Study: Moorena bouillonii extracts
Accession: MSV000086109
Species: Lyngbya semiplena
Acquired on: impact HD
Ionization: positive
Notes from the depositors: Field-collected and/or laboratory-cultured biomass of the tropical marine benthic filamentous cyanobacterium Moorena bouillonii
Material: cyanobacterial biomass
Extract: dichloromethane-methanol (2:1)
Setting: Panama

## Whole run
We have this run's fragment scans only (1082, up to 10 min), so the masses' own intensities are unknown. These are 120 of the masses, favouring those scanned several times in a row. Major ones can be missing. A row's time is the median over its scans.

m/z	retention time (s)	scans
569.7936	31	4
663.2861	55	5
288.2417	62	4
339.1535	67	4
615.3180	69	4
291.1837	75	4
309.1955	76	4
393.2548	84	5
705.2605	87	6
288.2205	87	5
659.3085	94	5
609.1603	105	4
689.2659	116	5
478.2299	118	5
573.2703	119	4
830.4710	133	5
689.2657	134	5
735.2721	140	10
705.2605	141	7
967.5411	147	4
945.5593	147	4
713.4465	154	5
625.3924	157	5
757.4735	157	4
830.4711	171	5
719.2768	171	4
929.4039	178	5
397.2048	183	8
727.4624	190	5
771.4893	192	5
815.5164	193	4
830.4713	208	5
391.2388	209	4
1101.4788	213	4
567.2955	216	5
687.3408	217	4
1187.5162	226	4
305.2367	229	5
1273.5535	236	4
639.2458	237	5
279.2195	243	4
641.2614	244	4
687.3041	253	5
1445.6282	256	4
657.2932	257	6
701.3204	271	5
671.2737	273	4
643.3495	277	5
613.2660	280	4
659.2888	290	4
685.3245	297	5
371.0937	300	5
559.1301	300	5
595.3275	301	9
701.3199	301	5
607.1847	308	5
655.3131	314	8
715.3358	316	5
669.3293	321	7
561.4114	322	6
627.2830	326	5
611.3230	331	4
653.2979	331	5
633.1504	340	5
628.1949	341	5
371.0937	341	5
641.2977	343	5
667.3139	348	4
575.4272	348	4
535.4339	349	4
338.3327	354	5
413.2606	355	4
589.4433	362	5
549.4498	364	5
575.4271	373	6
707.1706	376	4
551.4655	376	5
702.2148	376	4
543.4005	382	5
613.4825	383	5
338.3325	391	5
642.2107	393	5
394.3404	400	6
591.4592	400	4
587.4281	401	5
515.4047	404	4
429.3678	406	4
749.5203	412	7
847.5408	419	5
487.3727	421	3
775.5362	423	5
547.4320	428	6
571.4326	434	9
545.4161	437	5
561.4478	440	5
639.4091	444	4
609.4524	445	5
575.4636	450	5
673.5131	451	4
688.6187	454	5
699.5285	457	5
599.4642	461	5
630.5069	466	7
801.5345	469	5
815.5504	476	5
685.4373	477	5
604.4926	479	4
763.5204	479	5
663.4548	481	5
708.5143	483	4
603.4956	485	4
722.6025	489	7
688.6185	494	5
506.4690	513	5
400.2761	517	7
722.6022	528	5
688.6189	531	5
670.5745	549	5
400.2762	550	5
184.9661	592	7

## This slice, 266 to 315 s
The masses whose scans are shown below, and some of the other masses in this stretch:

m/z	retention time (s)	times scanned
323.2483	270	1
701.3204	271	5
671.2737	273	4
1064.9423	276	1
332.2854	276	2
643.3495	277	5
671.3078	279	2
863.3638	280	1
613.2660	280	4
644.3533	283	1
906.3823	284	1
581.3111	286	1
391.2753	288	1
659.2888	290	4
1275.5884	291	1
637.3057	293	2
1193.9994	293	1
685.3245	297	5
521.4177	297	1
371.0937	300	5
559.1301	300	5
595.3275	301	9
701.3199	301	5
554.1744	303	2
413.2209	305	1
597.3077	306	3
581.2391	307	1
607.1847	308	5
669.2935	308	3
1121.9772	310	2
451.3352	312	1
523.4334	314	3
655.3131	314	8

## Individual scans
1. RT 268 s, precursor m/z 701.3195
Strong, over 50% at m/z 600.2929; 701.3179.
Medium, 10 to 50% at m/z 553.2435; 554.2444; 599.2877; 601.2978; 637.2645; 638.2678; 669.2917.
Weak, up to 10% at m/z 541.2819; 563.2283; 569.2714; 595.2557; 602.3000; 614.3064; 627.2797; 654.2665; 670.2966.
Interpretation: Tentative composition C38H45N4O9+.

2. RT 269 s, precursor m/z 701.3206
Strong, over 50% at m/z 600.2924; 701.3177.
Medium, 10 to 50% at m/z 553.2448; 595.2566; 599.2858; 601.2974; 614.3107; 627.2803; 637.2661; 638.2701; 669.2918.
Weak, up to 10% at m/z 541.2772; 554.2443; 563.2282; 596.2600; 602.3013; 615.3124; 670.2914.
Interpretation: Tentative composition C38H45N4O9+.

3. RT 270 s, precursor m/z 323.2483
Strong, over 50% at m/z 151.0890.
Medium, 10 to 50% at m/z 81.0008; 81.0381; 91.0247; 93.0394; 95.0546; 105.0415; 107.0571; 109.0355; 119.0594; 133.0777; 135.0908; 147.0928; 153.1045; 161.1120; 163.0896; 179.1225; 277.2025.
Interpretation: No annotation.

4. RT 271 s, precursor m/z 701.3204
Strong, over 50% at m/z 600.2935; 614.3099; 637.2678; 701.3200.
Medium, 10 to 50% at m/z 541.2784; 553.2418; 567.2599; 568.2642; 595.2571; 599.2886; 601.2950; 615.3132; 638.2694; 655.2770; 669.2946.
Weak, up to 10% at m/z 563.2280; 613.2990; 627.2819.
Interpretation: Tentative composition C38H45N4O9+.

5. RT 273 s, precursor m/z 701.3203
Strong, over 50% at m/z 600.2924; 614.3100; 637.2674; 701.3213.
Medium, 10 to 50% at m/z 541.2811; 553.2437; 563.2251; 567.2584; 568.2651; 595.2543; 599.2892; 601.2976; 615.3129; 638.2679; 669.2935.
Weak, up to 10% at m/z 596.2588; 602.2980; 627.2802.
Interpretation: Tentative composition C38H45N4O9+.

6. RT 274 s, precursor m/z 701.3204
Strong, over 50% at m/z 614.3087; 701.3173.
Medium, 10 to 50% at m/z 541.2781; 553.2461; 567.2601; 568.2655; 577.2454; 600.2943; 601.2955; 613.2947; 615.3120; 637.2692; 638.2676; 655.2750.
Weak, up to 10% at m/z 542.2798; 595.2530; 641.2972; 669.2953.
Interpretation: C38H45N4O9+; most likely C38H44N4O9 as [M+H]+. No structure assigned.

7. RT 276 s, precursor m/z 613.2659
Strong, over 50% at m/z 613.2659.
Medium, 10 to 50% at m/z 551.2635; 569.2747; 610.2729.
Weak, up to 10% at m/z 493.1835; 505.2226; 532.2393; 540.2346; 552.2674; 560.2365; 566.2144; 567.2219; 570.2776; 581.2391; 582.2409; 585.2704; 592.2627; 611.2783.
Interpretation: Losses from the precursor: CO to 585.2704, CH4O to 581.2391, CO2 to 569.2747, C2H6O to 567.2219.

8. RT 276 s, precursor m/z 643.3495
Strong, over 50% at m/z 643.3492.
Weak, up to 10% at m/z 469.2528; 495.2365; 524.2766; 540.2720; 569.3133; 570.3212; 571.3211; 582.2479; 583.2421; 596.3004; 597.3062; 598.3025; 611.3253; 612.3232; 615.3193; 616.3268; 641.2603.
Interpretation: C37H47N4O6+; most likely C37H46N4O6 as [M+H]+. No structure assigned.

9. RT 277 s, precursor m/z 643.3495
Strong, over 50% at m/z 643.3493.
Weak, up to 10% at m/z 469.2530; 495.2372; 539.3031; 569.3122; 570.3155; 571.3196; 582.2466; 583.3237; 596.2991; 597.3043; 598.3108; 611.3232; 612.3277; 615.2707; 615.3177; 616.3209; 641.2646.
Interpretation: C37H47N4O6+; most likely C37H46N4O6 as [M+H]+. No structure assigned.

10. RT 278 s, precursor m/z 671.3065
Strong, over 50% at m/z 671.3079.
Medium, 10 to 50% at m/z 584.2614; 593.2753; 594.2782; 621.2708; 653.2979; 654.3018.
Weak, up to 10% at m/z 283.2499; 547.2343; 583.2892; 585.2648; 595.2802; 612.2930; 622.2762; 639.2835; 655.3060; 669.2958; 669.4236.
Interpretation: Tentative composition C37H43N4O8+. Estimated probability 0.65.
Peaks: 671.3079 = precursor; 653.2979 = C37H41N4O7+ (H2O lost); 639.2835 = C36H39N4O7+ (CH4O lost); 622.2762 = C36H38N4O6+•; 621.2708 = C36H37N4O6+; 593.2753 = C35H37N4O5+ (C2H6O3 lost); 584.2614 = C33H36N4O6+•; 547.2343 = C32H35O8+ (C5H8N4 lost); 283.2499 = C15H31N4O+

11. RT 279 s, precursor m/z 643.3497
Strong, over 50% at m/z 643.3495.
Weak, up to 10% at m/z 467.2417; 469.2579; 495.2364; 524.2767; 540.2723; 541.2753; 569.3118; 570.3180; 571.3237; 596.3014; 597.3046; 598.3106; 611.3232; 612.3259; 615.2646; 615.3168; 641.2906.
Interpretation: C37H47N4O6+; most likely C37H46N4O6 as [M+H]+. No structure assigned. Estimated probability 0.76. Likely class: Tetrapyrroles and derivatives.
Peaks: 643.3495 = precursor; 615.3168 = C35H43N4O6+ (C2H4 lost); 611.3232 = C36H43N4O5+ (CH4O lost); 570.3180 = C34H42N4O4+•; 569.3118 = C34H41N4O4+ (C3H6O2 lost); 540.2723 = C32H36N4O4+•; 524.2767 = C29H38N3O6+ (C8H9N lost); 495.2364 = C27H33N3O6+•; 469.2579 = C28H37O6+ (C9H10N4 lost); 467.2417 = C28H35O6+ (C9H12N4 lost)

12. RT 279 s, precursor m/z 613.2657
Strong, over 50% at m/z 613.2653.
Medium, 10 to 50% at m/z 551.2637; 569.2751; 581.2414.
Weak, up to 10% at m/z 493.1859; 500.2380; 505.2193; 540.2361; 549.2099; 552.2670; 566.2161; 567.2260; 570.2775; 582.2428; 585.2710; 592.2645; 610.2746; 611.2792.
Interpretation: C34H37N4O7+; most likely C34H36N4O7 as [M+H]+. No structure assigned. Estimated probability 0.73. Likely class: Tetrapyrroles and derivatives.
Peaks: 613.2653 = precursor; 585.2710 = C33H37N4O6+ (CO lost); 581.2414 = C33H33N4O6+ (CH4O lost); 569.2751 = C33H37N4O5+ (CO2 lost); 551.2637 = C33H35N4O4+ (CH2O3 lost); 505.2193 = C28H31N3O6+•; 493.1859 = C29H25N4O4+ (C5H12O3 lost)

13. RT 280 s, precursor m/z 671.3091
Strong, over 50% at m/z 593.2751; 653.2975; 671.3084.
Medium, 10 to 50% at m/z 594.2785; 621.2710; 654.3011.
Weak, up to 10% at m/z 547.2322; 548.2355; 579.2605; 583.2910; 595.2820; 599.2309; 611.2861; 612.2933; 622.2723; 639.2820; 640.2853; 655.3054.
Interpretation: Tentative composition C37H43N4O8+. Estimated probability 0.65.
Peaks: 671.3084 = precursor; 653.2975 = C37H41N4O7+ (H2O lost); 639.2820 = C36H39N4O7+ (CH4O lost); 621.2710 = C36H37N4O6+; 611.2861 = C35H39N4O6+ (C2H4O2 lost); 593.2751 = C35H37N4O5+ (C2H6O3 lost); 583.2910 = C34H39N4O5+ (C3H4O3 lost); 579.2605 = C34H35N4O5+ (C3H8O3 lost); 547.2322 = C32H35O8+ (C5H8N4 lost)

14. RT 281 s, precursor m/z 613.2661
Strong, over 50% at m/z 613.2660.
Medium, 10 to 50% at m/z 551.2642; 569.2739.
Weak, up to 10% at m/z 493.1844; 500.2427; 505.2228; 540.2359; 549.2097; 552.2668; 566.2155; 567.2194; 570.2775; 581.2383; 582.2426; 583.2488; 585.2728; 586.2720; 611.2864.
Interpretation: C34H37N4O7+; most likely C34H36N4O7 as [M+H]+. No structure assigned. Estimated probability 0.74. Likely class: Tetrapyrroles and derivatives.
Peaks: 613.2660 = precursor; 585.2728 = C33H37N4O6+ (CO lost); 581.2383 = C33H33N4O6+ (CH4O lost); 569.2739 = C33H37N4O5+ (CO2 lost); 551.2642 = C33H35N4O4+ (CH2O3 lost); 540.2359 = C31H32N4O5+•; 500.2427 = C31H34NO5+ (C3H3N3O2 lost); 493.1844 = C26H27N3O7+•

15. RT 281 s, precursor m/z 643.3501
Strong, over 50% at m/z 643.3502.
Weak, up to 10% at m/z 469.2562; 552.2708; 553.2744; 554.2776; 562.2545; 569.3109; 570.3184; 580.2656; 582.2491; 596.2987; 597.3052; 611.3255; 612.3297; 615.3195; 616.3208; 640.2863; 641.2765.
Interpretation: Tentative composition C37H47N4O6+.

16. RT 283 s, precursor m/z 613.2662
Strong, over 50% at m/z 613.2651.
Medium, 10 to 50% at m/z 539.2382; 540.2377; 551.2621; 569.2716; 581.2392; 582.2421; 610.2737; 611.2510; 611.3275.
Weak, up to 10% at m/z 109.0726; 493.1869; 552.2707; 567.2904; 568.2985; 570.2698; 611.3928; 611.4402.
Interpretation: Tentative composition C34H37N4O7+. This scan alone may not settle the call.

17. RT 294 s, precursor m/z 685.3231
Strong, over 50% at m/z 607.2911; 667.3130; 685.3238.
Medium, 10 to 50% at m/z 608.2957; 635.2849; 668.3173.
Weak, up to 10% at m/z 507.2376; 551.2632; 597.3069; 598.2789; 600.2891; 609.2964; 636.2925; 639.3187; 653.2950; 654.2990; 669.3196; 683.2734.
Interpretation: C38H45N4O8+; most likely C38H44N4O8 as [M+H]+. No structure assigned. Estimated probability 0.93. Likely class: Tetrapyrroles and derivatives.
Peaks: 685.3238 = precursor; 667.3130 = C38H43N4O7+ (H2O lost); 653.2950 = C37H41N4O7+ (CH4O lost); 639.3187 = C37H43N4O6+ (CH2O2 lost); 636.2925 = C37H40N4O6+•; 635.2849 = C37H39N4O6+; 607.2911 = C36H39N4O5+ (C2H6O3 lost); 598.2789 = C36H40NO7+ (C2H5N3O lost); 597.3069 = C35H41N4O5+ (C3H4O3 lost)

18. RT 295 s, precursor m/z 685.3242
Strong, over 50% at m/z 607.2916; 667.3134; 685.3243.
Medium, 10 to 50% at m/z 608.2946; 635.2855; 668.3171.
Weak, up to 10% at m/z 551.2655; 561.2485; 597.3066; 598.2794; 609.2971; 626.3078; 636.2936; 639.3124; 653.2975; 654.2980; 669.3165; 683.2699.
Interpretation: C38H45N4O8+; most likely C38H44N4O8 as [M+H]+. No structure assigned. Estimated probability 0.93. Likely class: Tetrapyrroles and derivatives.
Peaks: 685.3243 = precursor; 667.3134 = C38H43N4O7+ (H2O lost); 653.2975 = C37H41N4O7+ (CH4O lost); 636.2936 = C37H40N4O6+•; 635.2855 = C37H39N4O6+; 607.2916 = C36H39N4O5+ (C2H6O3 lost); 598.2794 = C36H40NO7+ (C2H5N3O lost); 597.3066 = C35H41N4O5+ (C3H4O3 lost); 561.2485 = C33H37O8+ (C5H8N4 lost)

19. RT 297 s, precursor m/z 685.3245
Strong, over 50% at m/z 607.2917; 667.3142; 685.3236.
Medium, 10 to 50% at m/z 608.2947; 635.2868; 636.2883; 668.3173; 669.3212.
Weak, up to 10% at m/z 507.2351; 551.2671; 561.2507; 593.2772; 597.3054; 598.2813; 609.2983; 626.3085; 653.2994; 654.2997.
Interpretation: C38H45N4O8+; most likely C38H44N4O8 as [M+H]+. No structure assigned. Estimated probability 0.94. Likely class: Tetrapyrroles and derivatives.
Peaks: 685.3236 = precursor; 667.3142 = C38H43N4O7+ (H2O lost); 653.2994 = C37H41N4O7+ (CH4O lost); 635.2868 = C37H39N4O6+; 607.2917 = C36H39N4O5+ (C2H6O3 lost); 598.2813 = C36H40NO7+ (C2H5N3O lost); 597.3054 = C35H41N4O5+ (C3H4O3 lost)

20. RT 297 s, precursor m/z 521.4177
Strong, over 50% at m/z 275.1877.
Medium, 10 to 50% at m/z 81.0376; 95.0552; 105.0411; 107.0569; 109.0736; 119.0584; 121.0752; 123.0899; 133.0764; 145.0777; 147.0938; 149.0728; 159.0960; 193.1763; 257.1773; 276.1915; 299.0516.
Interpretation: Low-mass fragments fit 133.0764 C8H9N2+.

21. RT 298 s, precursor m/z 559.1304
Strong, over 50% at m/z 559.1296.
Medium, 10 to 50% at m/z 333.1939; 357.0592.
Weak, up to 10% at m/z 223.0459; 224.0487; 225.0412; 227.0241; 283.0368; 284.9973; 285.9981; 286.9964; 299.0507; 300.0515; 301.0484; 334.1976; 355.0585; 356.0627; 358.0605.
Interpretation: Tentative composition C26H25ClN6NaO3S+. This scan alone may not settle the call. Estimated probability 0.74.
Ranked candidates for C26H25ClN6O3S [M+Na]+: N#CCCN(C1CCCC1)S(=O)(=O)c1ccc(Nc2ncc3c(n2)-c2ccc(Cl)cc2NC(=O)C3)cc1 0.08; [C-]#[N+]CCN(C1CCCC1)S(=O)(=O)c1ccc(Nc2ncc3c(n2)-c2ccc(Cl)cc2NC(=O)C3)cc1 0.03; other 0.89
Peaks: 559.1296 = precursor; 357.0592 = C22H13O3S+; 356.0627 = C18H15ClN3OS+; 333.1939 = C20H23N5+•; 285.9981 = C11H6ClN3NaO3+

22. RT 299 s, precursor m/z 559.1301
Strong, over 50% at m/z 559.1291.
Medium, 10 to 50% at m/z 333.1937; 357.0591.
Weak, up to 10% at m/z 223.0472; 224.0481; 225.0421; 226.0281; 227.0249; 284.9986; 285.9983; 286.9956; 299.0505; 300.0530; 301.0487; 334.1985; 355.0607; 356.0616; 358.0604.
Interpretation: Tentative composition C26H25ClN6NaO3S+. This scan alone may not settle the call. Estimated probability 0.74.
Ranked candidates for C26H25ClN6O3S [M+Na]+: N#CCCN(C1CCCC1)S(=O)(=O)c1ccc(Nc2ncc3c(n2)-c2ccc(Cl)cc2NC(=O)C3)cc1 0.08; [C-]#[N+]CCN(C1CCCC1)S(=O)(=O)c1ccc(Nc2ncc3c(n2)-c2ccc(Cl)cc2NC(=O)C3)cc1 0.03; other 0.89
Peaks: 559.1291 = precursor; 357.0591 = C22H13O3S+; 356.0616 = C18H15ClN3OS+; 285.9983 = C11H6ClN3NaO3+

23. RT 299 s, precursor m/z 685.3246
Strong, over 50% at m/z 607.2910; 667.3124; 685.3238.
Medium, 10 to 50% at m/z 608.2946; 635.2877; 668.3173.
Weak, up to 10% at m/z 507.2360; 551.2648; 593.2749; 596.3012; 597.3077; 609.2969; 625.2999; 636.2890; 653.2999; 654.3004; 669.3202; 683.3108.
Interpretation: C38H45N4O8+; most likely C38H44N4O8 as [M+H]+. No structure assigned. Estimated probability 0.93. Likely class: Tetrapyrroles and derivatives.
Peaks: 685.3238 = precursor; 667.3124 = C38H43N4O7+ (H2O lost); 635.2877 = C37H39N4O6+; 625.2999 = C36H41N4O6+ (C2H4O2 lost); 607.2910 = C36H39N4O5+ (C2H6O3 lost); 597.3077 = C35H41N4O5+ (C3H4O3 lost); 596.3012 = C37H42NO6+ (CH3N3O2 lost); 593.2749 = C35H37N4O5+ (C3H8O3 lost)

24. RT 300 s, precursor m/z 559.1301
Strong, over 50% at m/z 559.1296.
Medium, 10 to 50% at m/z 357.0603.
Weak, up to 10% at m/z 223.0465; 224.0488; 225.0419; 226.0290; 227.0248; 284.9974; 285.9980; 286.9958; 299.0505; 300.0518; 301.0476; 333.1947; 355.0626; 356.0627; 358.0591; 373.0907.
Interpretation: Tentative composition C26H25ClN6NaO3S+. This scan alone may not settle the call. Estimated probability 0.74.
Ranked candidates for C26H25ClN6O3S [M+Na]+: N#CCCN(C1CCCC1)S(=O)(=O)c1ccc(Nc2ncc3c(n2)-c2ccc(Cl)cc2NC(=O)C3)cc1 0.08; [C-]#[N+]CCN(C1CCCC1)S(=O)(=O)c1ccc(Nc2ncc3c(n2)-c2ccc(Cl)cc2NC(=O)C3)cc1 0.03; other 0.89
Peaks: 559.1296 = precursor; 333.1947 = C20H23N5+•; 223.0465 = C6H9ClN6Na+

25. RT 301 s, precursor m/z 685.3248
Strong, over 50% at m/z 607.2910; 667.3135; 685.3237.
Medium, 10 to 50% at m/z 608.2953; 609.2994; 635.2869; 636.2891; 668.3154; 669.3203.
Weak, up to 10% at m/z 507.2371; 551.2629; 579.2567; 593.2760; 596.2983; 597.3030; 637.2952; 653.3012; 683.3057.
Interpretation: C38H45N4O8+; most likely C38H44N4O8 as [M+H]+. No structure assigned. Estimated probability 0.94. Likely class: Tetrapyrroles and derivatives.
Peaks: 685.3237 = precursor; 667.3135 = C38H43N4O7+ (H2O lost); 635.2869 = C37H39N4O6+; 607.2910 = C36H39N4O5+ (C2H6O3 lost); 596.2983 = C32H42N3O8+ (C6H3N lost); 593.2760 = C35H37N4O5+ (C3H8O3 lost)

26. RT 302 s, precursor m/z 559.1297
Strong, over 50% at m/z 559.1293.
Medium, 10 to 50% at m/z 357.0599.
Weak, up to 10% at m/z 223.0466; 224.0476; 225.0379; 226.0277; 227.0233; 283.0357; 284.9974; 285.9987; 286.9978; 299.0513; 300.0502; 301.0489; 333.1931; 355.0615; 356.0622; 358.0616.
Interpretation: Tentative composition C26H25ClN6NaO3S+. This scan alone may not settle the call. Estimated probability 0.74.
Ranked candidates for C26H25ClN6O3S [M+Na]+: N#CCCN(C1CCCC1)S(=O)(=O)c1ccc(Nc2ncc3c(n2)-c2ccc(Cl)cc2NC(=O)C3)cc1 0.08; [C-]#[N+]CCN(C1CCCC1)S(=O)(=O)c1ccc(Nc2ncc3c(n2)-c2ccc(Cl)cc2NC(=O)C3)cc1 0.03; other 0.89
Peaks: 559.1293 = precursor; 356.0622 = C18H15ClN3OS+; 285.9987 = C11H6ClN3NaO3+; 226.0277 = C8H8N3O3S+; 225.0379 = C9H6N4NaO2+; 223.0466 = C6H9ClN6Na+

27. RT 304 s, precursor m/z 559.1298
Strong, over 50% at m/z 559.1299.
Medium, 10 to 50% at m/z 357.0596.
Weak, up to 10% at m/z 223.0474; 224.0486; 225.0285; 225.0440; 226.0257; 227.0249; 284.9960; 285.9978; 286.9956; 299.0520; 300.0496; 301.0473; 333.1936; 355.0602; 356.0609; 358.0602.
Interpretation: Tentative composition C26H25ClN6NaO3S+. This scan alone may not settle the call. Estimated probability 0.73.
Ranked candidates for C26H25ClN6O3S [M+Na]+: N#CCCN(C1CCCC1)S(=O)(=O)c1ccc(Nc2ncc3c(n2)-c2ccc(Cl)cc2NC(=O)C3)cc1 0.08; [C-]#[N+]CCN(C1CCCC1)S(=O)(=O)c1ccc(Nc2ncc3c(n2)-c2ccc(Cl)cc2NC(=O)C3)cc1 0.03; other 0.89
Peaks: 559.1299 = precursor; 299.0520 = C20H11OS+; 285.9978 = C9H4ClN6NaO2+•

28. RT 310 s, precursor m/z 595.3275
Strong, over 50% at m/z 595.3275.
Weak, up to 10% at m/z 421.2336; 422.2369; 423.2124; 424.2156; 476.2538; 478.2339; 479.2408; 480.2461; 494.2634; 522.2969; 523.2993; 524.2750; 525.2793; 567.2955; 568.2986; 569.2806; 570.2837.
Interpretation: Losses from the precursor: C2H4 to 567.2955.

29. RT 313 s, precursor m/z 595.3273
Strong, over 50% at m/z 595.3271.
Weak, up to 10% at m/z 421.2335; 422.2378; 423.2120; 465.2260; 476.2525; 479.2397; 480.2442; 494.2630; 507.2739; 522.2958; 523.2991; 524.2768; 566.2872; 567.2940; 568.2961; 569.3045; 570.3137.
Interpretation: Losses from the precursor: C2H4 to 567.2940.

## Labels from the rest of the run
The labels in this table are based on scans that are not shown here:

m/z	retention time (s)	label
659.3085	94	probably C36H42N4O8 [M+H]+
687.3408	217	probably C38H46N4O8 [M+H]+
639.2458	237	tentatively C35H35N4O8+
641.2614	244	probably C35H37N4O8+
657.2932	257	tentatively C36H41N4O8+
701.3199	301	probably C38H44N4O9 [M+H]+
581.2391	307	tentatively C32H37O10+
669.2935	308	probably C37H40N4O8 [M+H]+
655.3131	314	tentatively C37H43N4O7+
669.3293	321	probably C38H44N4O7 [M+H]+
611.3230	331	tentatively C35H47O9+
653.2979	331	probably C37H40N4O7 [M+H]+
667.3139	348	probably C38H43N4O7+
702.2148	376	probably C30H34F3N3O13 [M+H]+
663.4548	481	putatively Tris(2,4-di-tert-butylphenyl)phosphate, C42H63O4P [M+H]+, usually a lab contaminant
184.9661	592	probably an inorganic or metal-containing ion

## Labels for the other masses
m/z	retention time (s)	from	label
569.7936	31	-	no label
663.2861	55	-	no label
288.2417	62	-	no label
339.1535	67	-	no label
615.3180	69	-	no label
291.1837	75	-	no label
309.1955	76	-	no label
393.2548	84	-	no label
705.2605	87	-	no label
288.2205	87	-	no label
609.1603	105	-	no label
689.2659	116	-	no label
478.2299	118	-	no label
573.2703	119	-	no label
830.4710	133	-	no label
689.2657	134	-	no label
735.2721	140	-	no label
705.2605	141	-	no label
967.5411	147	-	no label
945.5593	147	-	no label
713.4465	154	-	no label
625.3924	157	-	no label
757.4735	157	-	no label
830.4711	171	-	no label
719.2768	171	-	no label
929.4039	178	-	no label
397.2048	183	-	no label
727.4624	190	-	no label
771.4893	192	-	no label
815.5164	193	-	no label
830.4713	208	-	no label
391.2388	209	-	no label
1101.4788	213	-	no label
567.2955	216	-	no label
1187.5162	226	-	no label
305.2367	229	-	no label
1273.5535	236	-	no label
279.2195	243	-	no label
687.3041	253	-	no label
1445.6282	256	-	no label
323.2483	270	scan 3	no label
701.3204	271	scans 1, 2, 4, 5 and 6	probably C38H44N4O9 [M+H]+
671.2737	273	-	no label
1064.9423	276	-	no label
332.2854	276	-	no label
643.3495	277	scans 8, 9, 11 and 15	probably C37H46N4O6 [M+H]+
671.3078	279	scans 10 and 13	tentatively C37H43N4O8+
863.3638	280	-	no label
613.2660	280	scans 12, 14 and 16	probably C34H36N4O7 [M+H]+
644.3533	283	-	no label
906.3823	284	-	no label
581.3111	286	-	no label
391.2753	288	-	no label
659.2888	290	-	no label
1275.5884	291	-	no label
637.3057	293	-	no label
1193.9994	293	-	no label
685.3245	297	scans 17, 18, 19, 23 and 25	probably C38H44N4O8 [M+H]+
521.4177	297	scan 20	no label
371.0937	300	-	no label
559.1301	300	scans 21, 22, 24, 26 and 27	tentatively C26H25ClN6NaO3S+
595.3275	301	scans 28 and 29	no label
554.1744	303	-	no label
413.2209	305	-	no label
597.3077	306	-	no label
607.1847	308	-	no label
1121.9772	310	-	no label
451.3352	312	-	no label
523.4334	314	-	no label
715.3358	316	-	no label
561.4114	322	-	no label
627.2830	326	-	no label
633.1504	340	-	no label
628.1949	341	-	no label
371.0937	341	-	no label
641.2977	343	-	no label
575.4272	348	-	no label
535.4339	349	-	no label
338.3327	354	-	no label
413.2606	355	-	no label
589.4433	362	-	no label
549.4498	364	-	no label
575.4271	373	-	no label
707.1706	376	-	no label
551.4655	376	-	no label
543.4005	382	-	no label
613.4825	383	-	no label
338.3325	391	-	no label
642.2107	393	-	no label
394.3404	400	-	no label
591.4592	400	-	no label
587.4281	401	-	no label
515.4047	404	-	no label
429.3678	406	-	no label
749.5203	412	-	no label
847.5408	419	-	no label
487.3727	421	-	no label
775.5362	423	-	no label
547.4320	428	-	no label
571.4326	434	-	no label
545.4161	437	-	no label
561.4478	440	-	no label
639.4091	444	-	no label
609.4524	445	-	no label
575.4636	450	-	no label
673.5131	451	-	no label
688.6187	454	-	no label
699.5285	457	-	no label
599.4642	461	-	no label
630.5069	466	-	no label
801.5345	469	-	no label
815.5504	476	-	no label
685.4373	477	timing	probably [M+Na]+ of the molecule that gives 663.4548 (putatively Tris(2,4-di-tert-butylphenyl)phosphate), usually a lab contaminant
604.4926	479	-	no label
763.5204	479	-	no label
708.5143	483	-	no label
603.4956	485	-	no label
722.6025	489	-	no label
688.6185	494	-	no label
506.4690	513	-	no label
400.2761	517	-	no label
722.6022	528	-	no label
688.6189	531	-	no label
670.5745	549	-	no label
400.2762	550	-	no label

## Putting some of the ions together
- At 481 s, 2 masses probably come from one molecule, putatively Tris(2,4-di-tert-butylphenyl)phosphate (C42H63O4P), usually a lab contaminant: 663.4548 [M+H]+ and 685.4373 [M+Na]+.